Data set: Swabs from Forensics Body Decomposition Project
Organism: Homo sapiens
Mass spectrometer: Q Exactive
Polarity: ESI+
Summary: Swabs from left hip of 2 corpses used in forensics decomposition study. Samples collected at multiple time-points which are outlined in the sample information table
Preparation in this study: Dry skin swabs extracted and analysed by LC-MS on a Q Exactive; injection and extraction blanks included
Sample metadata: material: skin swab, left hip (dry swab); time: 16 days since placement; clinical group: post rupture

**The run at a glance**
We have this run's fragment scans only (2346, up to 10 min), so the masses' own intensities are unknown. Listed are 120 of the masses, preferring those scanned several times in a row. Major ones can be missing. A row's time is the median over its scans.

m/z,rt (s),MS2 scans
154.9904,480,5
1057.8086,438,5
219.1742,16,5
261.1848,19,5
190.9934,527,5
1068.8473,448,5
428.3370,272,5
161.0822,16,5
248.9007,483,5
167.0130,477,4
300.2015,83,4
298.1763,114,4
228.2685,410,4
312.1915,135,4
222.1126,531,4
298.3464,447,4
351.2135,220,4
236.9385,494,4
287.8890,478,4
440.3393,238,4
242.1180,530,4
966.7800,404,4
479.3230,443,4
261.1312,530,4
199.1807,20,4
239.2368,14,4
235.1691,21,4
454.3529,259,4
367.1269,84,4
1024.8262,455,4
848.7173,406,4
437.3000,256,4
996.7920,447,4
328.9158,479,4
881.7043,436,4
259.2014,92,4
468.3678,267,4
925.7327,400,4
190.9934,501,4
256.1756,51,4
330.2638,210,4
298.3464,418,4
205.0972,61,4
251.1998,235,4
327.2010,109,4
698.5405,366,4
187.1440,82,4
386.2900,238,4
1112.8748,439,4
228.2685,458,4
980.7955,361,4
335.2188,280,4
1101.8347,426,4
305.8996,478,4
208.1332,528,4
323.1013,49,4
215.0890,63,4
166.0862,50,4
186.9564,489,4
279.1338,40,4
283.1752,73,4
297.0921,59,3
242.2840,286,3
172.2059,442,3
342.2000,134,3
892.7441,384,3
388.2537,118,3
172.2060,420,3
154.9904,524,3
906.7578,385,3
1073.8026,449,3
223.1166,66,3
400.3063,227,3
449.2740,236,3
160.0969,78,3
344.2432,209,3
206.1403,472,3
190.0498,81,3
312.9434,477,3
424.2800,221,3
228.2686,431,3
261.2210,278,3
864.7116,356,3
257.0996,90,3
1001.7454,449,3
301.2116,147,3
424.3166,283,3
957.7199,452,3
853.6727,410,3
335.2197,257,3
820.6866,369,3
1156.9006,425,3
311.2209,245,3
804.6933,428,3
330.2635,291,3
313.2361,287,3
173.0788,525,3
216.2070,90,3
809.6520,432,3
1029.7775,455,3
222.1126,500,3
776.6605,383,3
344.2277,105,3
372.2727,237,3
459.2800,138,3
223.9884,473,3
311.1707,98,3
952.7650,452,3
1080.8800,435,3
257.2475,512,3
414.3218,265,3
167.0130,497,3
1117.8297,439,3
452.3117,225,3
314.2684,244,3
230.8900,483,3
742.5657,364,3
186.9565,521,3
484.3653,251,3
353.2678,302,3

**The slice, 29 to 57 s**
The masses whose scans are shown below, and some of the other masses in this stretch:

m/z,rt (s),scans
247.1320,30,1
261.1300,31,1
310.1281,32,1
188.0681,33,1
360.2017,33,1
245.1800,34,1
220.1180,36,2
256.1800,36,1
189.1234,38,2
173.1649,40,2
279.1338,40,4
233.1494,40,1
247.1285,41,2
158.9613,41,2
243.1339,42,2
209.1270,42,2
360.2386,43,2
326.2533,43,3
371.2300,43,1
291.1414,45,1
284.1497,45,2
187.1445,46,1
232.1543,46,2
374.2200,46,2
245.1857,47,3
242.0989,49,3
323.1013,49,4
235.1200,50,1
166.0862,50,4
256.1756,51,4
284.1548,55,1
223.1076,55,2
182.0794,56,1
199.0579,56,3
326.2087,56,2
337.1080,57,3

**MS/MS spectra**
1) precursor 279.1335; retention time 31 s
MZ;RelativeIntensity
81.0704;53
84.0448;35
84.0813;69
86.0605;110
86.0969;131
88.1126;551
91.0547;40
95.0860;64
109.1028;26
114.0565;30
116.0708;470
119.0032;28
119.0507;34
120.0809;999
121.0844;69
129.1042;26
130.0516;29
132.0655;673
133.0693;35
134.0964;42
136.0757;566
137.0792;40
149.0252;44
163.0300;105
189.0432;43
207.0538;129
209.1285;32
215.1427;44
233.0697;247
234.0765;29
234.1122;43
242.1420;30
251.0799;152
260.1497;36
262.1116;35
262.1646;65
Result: Tentative composition C14H19N2O4+. Likely class: Carboxylic acids and derivatives.
Structure candidates for C14H18N2O4 [M+H]+, most likely first:
  0.39 NC(Cc1ccccc1)C(=O)N1CC(O)CC1C(=O)O
  0.11 tyrosyl-proline, NC(Cc1ccc(O)cc1)C(=O)N1CCCC1C(=O)O
  0.50 other
Peak assignments:
  m/z 81.0704 C6H9+
  m/z 84.0813 C5H10N+
  m/z 86.0605 C4H8NO+
  m/z 86.0969 C5H12N+
  m/z 88.1126 C5H14N+
  m/z 91.0547 C7H7+
  m/z 95.0860 C7H11+
  m/z 116.0708 C5H10NO2+
  m/z 120.0809 C8H10N+
  m/z 132.0655 C5H10NO3+
  m/z 134.0964 C9H12N+
  m/z 136.0757 C8H10NO+
  m/z 207.0538 C10H9NO4+•
  m/z 233.0697 C12H11NO4+•
  m/z 234.1122 C13H16NO3+ (loss of CH3NO)

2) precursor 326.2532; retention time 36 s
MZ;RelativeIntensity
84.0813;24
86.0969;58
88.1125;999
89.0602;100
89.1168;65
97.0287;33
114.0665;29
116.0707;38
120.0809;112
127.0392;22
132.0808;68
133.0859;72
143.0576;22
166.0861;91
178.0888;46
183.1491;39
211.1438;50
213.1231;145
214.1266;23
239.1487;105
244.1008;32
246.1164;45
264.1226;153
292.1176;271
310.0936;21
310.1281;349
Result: Tentative composition C15H36NO6+. This spectrum alone may not be enough to confirm it.
Peak assignments:
  m/z 89.0602 C4H9O2+
  m/z 133.0859 C6H13O3+
  m/z 239.1487 C10H23O6+ (loss of C5H13N)

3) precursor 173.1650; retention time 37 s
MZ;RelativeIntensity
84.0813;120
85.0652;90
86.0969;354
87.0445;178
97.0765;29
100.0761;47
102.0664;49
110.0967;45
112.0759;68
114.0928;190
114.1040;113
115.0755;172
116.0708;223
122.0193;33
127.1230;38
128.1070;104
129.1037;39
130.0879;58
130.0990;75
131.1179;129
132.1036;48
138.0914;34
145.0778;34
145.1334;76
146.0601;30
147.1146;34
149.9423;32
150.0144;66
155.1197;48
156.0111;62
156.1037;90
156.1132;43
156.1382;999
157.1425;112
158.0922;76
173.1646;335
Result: C9H21N2O+; most likely C9H20N2O as [M+H]+. No structure assigned. Likely class: Carboximidic acids and derivatives.
Peak assignments:
  m/z 84.0813 C5H10N+ (loss of C4H11NO)
  m/z 85.0652 C5H9O+ (loss of C4H12N2)
  m/z 86.0969 C5H12N+ (loss of C4H9NO)
  m/z 100.0761 C5H10NO+ (loss of C4H11N)
  m/z 110.0967 C7H12N+
  m/z 128.1070 C7H14NO+ (loss of C2H7N)
  m/z 131.1179 C6H15N2O+ (loss of C3H6)
  m/z 145.1334 C7H17N2O+ (loss of C2H4)
  m/z 156.1382 C9H18NO+ (loss of NH3)
  m/z 173.1646 precursor

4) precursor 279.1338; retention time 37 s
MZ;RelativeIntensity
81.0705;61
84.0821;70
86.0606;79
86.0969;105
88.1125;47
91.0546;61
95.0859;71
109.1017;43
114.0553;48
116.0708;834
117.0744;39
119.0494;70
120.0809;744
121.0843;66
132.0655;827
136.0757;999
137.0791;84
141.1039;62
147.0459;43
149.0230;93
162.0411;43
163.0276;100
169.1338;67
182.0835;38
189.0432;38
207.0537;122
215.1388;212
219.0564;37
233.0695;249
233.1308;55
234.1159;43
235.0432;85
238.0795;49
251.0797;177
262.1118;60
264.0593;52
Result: C14H19N2O4+; most likely C14H18N2O4 as [M+H]+. No structure assigned. Likely class: Carboxylic acids and derivatives.
Structure candidates for C14H18N2O4 [M+H]+, most likely first:
  0.13 tyrosyl-proline, NC(Cc1ccc(O)cc1)C(=O)N1CCCC1C(=O)O
  0.11 NC(Cc1ccccc1)C(=O)N1CC(O)CC1C(=O)O
  0.76 other
Peak assignments:
  m/z 81.0705 C6H9+
  m/z 86.0606 C4H8NO+
  m/z 86.0969 C5H12N+
  m/z 88.1125 C5H14N+
  m/z 91.0546 C7H7+
  m/z 95.0859 C7H11+
  m/z 109.1017 C8H13+
  m/z 114.0553 C5H8NO2+
  m/z 116.0708 C5H10NO2+
  m/z 119.0494 C8H7O+
  m/z 120.0809 C8H10N+
  m/z 132.0655 C5H10NO3+
  m/z 136.0757 C8H10NO+
  m/z 149.0230 C8H5O3+
  m/z 163.0276 C8H5NO3+•
  m/z 207.0537 C10H9NO4+•
  m/z 233.0695 C12H11NO4+•

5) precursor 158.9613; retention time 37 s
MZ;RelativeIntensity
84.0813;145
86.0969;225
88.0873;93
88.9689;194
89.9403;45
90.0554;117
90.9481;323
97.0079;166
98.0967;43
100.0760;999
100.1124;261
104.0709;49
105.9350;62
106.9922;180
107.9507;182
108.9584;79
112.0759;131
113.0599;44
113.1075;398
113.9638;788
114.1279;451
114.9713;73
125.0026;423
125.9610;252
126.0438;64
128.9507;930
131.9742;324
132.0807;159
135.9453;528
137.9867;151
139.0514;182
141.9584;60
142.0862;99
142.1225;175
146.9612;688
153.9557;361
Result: Reads as salt cluster ion.

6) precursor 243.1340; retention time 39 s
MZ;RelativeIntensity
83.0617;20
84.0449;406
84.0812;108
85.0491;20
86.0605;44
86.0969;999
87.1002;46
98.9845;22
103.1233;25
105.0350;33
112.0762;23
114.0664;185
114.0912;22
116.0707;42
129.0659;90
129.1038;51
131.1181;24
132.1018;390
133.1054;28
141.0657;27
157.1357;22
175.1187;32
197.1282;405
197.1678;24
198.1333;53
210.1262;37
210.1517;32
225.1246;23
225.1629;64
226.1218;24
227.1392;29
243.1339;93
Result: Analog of Pyroglutamylvaline (CC(C)C(NC(=O)C1CCC(=O)N1)C(=O)O); mass difference +14.0157, +CH2. Ion C11H19N2O4+, neutral C11H18N2O4. The scaffold is a hypothesis.
Peak assignments:
  m/z 84.0449 C4H6NO+
  m/z 84.0812 C5H10N+
  m/z 86.0969 C5H12N+
  m/z 114.0912 C6H12NO+
  m/z 129.0659 C5H9N2O2+
  m/z 132.1018 C6H14NO2+
  m/z 197.1282 C10H17N2O2+ (loss of CH2O2)
  m/z 225.1246 C11H17N2O3+ (loss of H2O)
  m/z 243.1339 precursor

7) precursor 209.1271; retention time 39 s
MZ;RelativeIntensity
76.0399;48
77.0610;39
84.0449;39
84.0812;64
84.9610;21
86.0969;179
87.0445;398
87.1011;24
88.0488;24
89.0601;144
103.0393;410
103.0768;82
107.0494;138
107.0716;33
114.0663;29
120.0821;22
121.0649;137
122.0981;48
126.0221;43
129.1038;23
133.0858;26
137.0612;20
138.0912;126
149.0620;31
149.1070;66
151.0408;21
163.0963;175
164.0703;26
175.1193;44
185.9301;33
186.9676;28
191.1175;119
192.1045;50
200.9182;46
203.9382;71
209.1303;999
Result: Precursor loses H2O to 191.1175, C2H4O2 to 149.1070. Fragments with one fitting formula: 149.1070 C9H13N2+, 107.0494 C7H7O+, 89.0601 C4H9O2+, 87.0445 C4H7O2+, 86.0969 C5H12N+, 84.0812 C5H10N+, 84.0449 C4H6NO+, 76.0399 C2H6NO2+.

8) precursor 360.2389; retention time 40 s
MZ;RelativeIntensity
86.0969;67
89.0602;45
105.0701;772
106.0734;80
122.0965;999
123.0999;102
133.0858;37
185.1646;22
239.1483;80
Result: Tentative composition C18H34NO6+.
Peak assignments:
  m/z 89.0602 C4H9O2+
  m/z 105.0701 C8H9+
  m/z 239.1483 C10H23O6+

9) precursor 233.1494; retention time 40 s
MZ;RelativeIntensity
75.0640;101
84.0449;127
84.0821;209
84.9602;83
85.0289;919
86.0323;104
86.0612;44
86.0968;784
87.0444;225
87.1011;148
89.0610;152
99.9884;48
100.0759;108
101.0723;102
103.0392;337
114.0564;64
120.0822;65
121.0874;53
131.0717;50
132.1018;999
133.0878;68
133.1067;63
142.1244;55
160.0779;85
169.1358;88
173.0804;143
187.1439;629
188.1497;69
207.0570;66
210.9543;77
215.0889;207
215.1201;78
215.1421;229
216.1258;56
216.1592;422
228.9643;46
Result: Precursor loses CH2O2 to 187.1439. Candidate ion formulas, none certain: C10H21N2O4+, score 0.94. Top candidate: [M+H]+ of C10H20N2O4. Assuming C10H21N2O4+: assigned ions: 187.1439 C9H19N2O2+, 173.0804 C8H13O4+, 132.1018 C6H14NO2+, 103.0392 C4H7O3+, 100.0759 C5H10NO+, 87.0444 C4H7O2+, 86.0968 C5H12N+, 85.0289 C4H5O2+, 84.0449 C4H6NO+. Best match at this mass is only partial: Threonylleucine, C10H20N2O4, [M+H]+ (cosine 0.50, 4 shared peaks).

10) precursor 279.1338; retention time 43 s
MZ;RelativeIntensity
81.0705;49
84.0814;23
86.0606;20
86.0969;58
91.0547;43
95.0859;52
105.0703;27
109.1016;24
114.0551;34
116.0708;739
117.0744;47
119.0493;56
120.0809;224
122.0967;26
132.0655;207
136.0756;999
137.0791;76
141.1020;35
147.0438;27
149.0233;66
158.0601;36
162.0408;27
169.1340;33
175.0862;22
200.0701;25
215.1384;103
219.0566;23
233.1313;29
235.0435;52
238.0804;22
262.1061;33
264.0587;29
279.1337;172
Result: Formula C14H18N2O4, ion [M+H]+. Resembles tyrosyl-proline (NC(Cc1ccc(O)cc1)C(=O)N1CCCC1C(=O)O) but not peak for peak; possibly an isomer. Class: Carboxylic acids and derivatives.
Peak assignments:
  m/z 84.0814 C5H10N+
  m/z 86.0969 C5H12N+
  m/z 91.0547 C7H7+
  m/z 114.0551 C5H8NO2+
  m/z 116.0708 C5H10NO2+
  m/z 119.0493 C8H7O+
  m/z 120.0809 C8H10N+
  m/z 136.0756 C8H10NO+
  m/z 147.0438 C9H7O2+
  m/z 149.0233 C8H5O3+
  m/z 279.1337 precursor

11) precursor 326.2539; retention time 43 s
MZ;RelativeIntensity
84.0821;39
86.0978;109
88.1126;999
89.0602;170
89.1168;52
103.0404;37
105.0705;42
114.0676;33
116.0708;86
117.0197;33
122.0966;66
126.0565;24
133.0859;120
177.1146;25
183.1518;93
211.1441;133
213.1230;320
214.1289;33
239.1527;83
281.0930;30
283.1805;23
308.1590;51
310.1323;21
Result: Fragments with one fitting formula: 122.0966 C8H12N+, 116.0708 C5H10NO2+, 89.0602 C4H9O2+, 88.1126 C5H14N+.

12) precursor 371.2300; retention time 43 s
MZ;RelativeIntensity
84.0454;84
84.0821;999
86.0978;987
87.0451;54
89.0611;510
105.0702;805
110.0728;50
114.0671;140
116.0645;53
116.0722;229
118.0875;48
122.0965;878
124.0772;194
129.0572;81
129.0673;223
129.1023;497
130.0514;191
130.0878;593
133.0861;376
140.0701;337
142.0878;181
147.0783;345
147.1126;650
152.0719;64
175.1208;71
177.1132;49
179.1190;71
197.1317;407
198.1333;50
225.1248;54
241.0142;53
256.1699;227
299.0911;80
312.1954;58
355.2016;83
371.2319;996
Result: Fragments with one fitting formula: 147.1126 C6H15N2O2+, 122.0965 C8H12N+, 105.0702 C8H9+, 87.0451 C4H7O2+, 84.0454 C4H6NO+.

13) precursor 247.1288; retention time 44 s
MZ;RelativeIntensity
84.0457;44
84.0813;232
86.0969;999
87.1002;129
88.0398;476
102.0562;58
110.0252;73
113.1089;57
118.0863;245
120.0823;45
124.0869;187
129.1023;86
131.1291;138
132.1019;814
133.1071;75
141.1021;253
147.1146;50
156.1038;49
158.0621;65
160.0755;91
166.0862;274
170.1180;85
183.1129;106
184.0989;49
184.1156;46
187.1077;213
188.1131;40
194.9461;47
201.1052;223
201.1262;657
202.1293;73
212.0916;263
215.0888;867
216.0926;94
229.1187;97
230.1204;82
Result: C10H19N2O5+; most likely C10H18N2O5 as [M+H]+. No structure assigned. Likely class: Carboxylic acids and derivatives.
Peak assignments:
  m/z 84.0813 C5H10N+
  m/z 86.0969 C5H12N+
  m/z 88.0398 C3H6NO2+
  m/z 118.0863 C5H12NO2+
  m/z 129.1023 C6H13N2O+
  m/z 132.1019 C6H14NO2+
  m/z 141.1021 C7H13N2O+
  m/z 166.0862 C9H12NO2+
  m/z 170.1180 C9H16NO2+ (loss of CH3NO3)
  m/z 183.1129 C9H15N2O2+ (loss of CH2O2 + H2O)
  m/z 187.1077 C8H15N2O3+ (loss of C2H4O2)
  m/z 212.0916 C10H14NO4+ (loss of H2O + NH3)
  m/z 229.1187 C10H17N2O4+ (loss of H2O)

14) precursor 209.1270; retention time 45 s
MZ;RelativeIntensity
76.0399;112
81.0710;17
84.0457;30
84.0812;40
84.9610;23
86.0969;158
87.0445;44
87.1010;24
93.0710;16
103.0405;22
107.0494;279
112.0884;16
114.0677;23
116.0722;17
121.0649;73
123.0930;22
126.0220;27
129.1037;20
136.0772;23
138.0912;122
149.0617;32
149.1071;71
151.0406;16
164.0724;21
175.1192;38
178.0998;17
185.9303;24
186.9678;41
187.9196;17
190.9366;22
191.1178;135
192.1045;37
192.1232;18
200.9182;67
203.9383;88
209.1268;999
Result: Likely N-(5-acetamidopentyl)acetamide, CC(=O)NCCCCCNC(C)=O (C9H18N2O2, [M+Na]+). Likely class: Carboxylic acids and derivatives. Another ion of the same compound would help confirm this.
Peak assignments:
  m/z 76.0399 C2H6NO2+
  m/z 84.0812 C5H10N+
  m/z 86.0969 C5H12N+
  m/z 87.0445 C4H7O2+
  m/z 107.0494 C7H7O+
  m/z 121.0649 C8H9O+
  m/z 138.0912 C8H12NO+
  m/z 149.1071 C9H13N2+
  m/z 209.1268 precursor

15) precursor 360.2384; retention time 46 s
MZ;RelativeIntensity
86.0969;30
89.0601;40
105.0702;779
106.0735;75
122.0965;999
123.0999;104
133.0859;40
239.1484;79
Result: Tentative composition C18H34NO6+.
Peak assignments:
  m/z 89.0601 C4H9O2+
  m/z 105.0702 C8H9+
  m/z 239.1484 C10H23O6+

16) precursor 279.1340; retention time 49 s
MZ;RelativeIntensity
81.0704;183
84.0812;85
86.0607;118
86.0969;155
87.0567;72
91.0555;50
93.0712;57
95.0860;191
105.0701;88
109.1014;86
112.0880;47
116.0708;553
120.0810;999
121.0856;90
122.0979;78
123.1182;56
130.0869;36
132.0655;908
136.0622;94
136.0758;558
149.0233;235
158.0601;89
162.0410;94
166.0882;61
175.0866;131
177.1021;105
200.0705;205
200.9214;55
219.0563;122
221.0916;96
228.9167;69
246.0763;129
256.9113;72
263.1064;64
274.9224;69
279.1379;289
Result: C14H19N2O4+; most likely C14H18N2O4 as [M+H]+. No structure assigned. Likely class: Carboxylic acids and derivatives. A better scan would help confirm this.
Structure candidates for C14H18N2O4 [M+H]+, most likely first:
  0.30 tyrosyl-proline, NC(Cc1ccc(O)cc1)C(=O)N1CCCC1C(=O)O
  0.70 other
Peak assignments:
  m/z 81.0704 C6H9+
  m/z 84.0812 C5H10N+
  m/z 86.0607 C4H8NO+
  m/z 86.0969 C5H12N+
  m/z 95.0860 C7H11+
  m/z 105.0701 C8H9+
  m/z 109.1014 C8H13+
  m/z 116.0708 C5H10NO2+
  m/z 120.0810 C8H10N+
  m/z 132.0655 C5H10NO3+
  m/z 136.0758 C8H10NO+
  m/z 149.0233 C8H5O3+
  m/z 158.0601 C10H8NO+
  m/z 175.0866 C10H11N2O+
  m/z 177.1021 C10H13N2O+
  m/z 200.0705 C12H10NO2+
  m/z 221.0916 C11H13N2O3+ (loss of C3H6O)

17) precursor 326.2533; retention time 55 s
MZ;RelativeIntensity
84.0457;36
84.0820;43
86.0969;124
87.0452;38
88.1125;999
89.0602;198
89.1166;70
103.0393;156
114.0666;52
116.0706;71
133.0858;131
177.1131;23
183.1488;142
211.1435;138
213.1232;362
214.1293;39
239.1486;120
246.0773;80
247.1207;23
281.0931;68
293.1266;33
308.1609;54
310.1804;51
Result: Fragments with one fitting formula: 116.0706 C5H10NO2+, 103.0393 C4H7O3+, 89.0602 C4H9O2+, 88.1125 C5H14N+, 86.0969 C5H12N+.

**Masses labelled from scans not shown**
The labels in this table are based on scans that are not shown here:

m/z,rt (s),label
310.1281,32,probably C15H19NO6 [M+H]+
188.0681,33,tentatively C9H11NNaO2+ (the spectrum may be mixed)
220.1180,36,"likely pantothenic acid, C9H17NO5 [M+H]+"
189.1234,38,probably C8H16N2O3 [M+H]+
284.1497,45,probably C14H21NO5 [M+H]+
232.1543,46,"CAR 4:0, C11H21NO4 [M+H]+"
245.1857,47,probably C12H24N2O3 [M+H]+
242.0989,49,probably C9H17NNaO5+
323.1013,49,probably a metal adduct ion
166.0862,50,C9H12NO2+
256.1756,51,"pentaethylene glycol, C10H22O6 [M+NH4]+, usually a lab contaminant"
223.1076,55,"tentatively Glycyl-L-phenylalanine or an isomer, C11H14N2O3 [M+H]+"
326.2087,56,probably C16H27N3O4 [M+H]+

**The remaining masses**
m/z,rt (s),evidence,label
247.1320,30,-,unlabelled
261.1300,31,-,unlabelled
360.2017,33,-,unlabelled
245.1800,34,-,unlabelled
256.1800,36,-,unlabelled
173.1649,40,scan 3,probably C9H20N2O [M+H]+
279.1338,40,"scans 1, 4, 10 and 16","tentatively tyrosyl-proline or an isomer, C14H18N2O4 [M+H]+"
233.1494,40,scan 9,unlabelled
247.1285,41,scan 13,probably C10H18N2O5 [M+H]+
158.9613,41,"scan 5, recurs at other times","probably a salt cluster ion (perhaps background, or a peak's tail)"
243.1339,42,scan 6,C11H19N2O4+
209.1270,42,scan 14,"likely N-(5-acetamidopentyl)acetamide, C9H18N2O2 [M+Na]+"
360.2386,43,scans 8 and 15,tentatively C18H34NO6+
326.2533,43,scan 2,tentatively C15H36NO6+
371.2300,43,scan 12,unlabelled
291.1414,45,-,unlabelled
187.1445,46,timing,probably [M+H]+ of the molecule that gives 209.1270 (likely N-(5-acetamidopentyl)acetamide)
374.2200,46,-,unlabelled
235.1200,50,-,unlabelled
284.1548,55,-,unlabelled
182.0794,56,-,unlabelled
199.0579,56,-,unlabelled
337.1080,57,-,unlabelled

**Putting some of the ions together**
- At 42 s, 2 masses probably come from one molecule, likely N-(5-acetamidopentyl)acetamide (C9H18N2O2): 209.1270 [M+Na]+ and 187.1445 [M+H]+.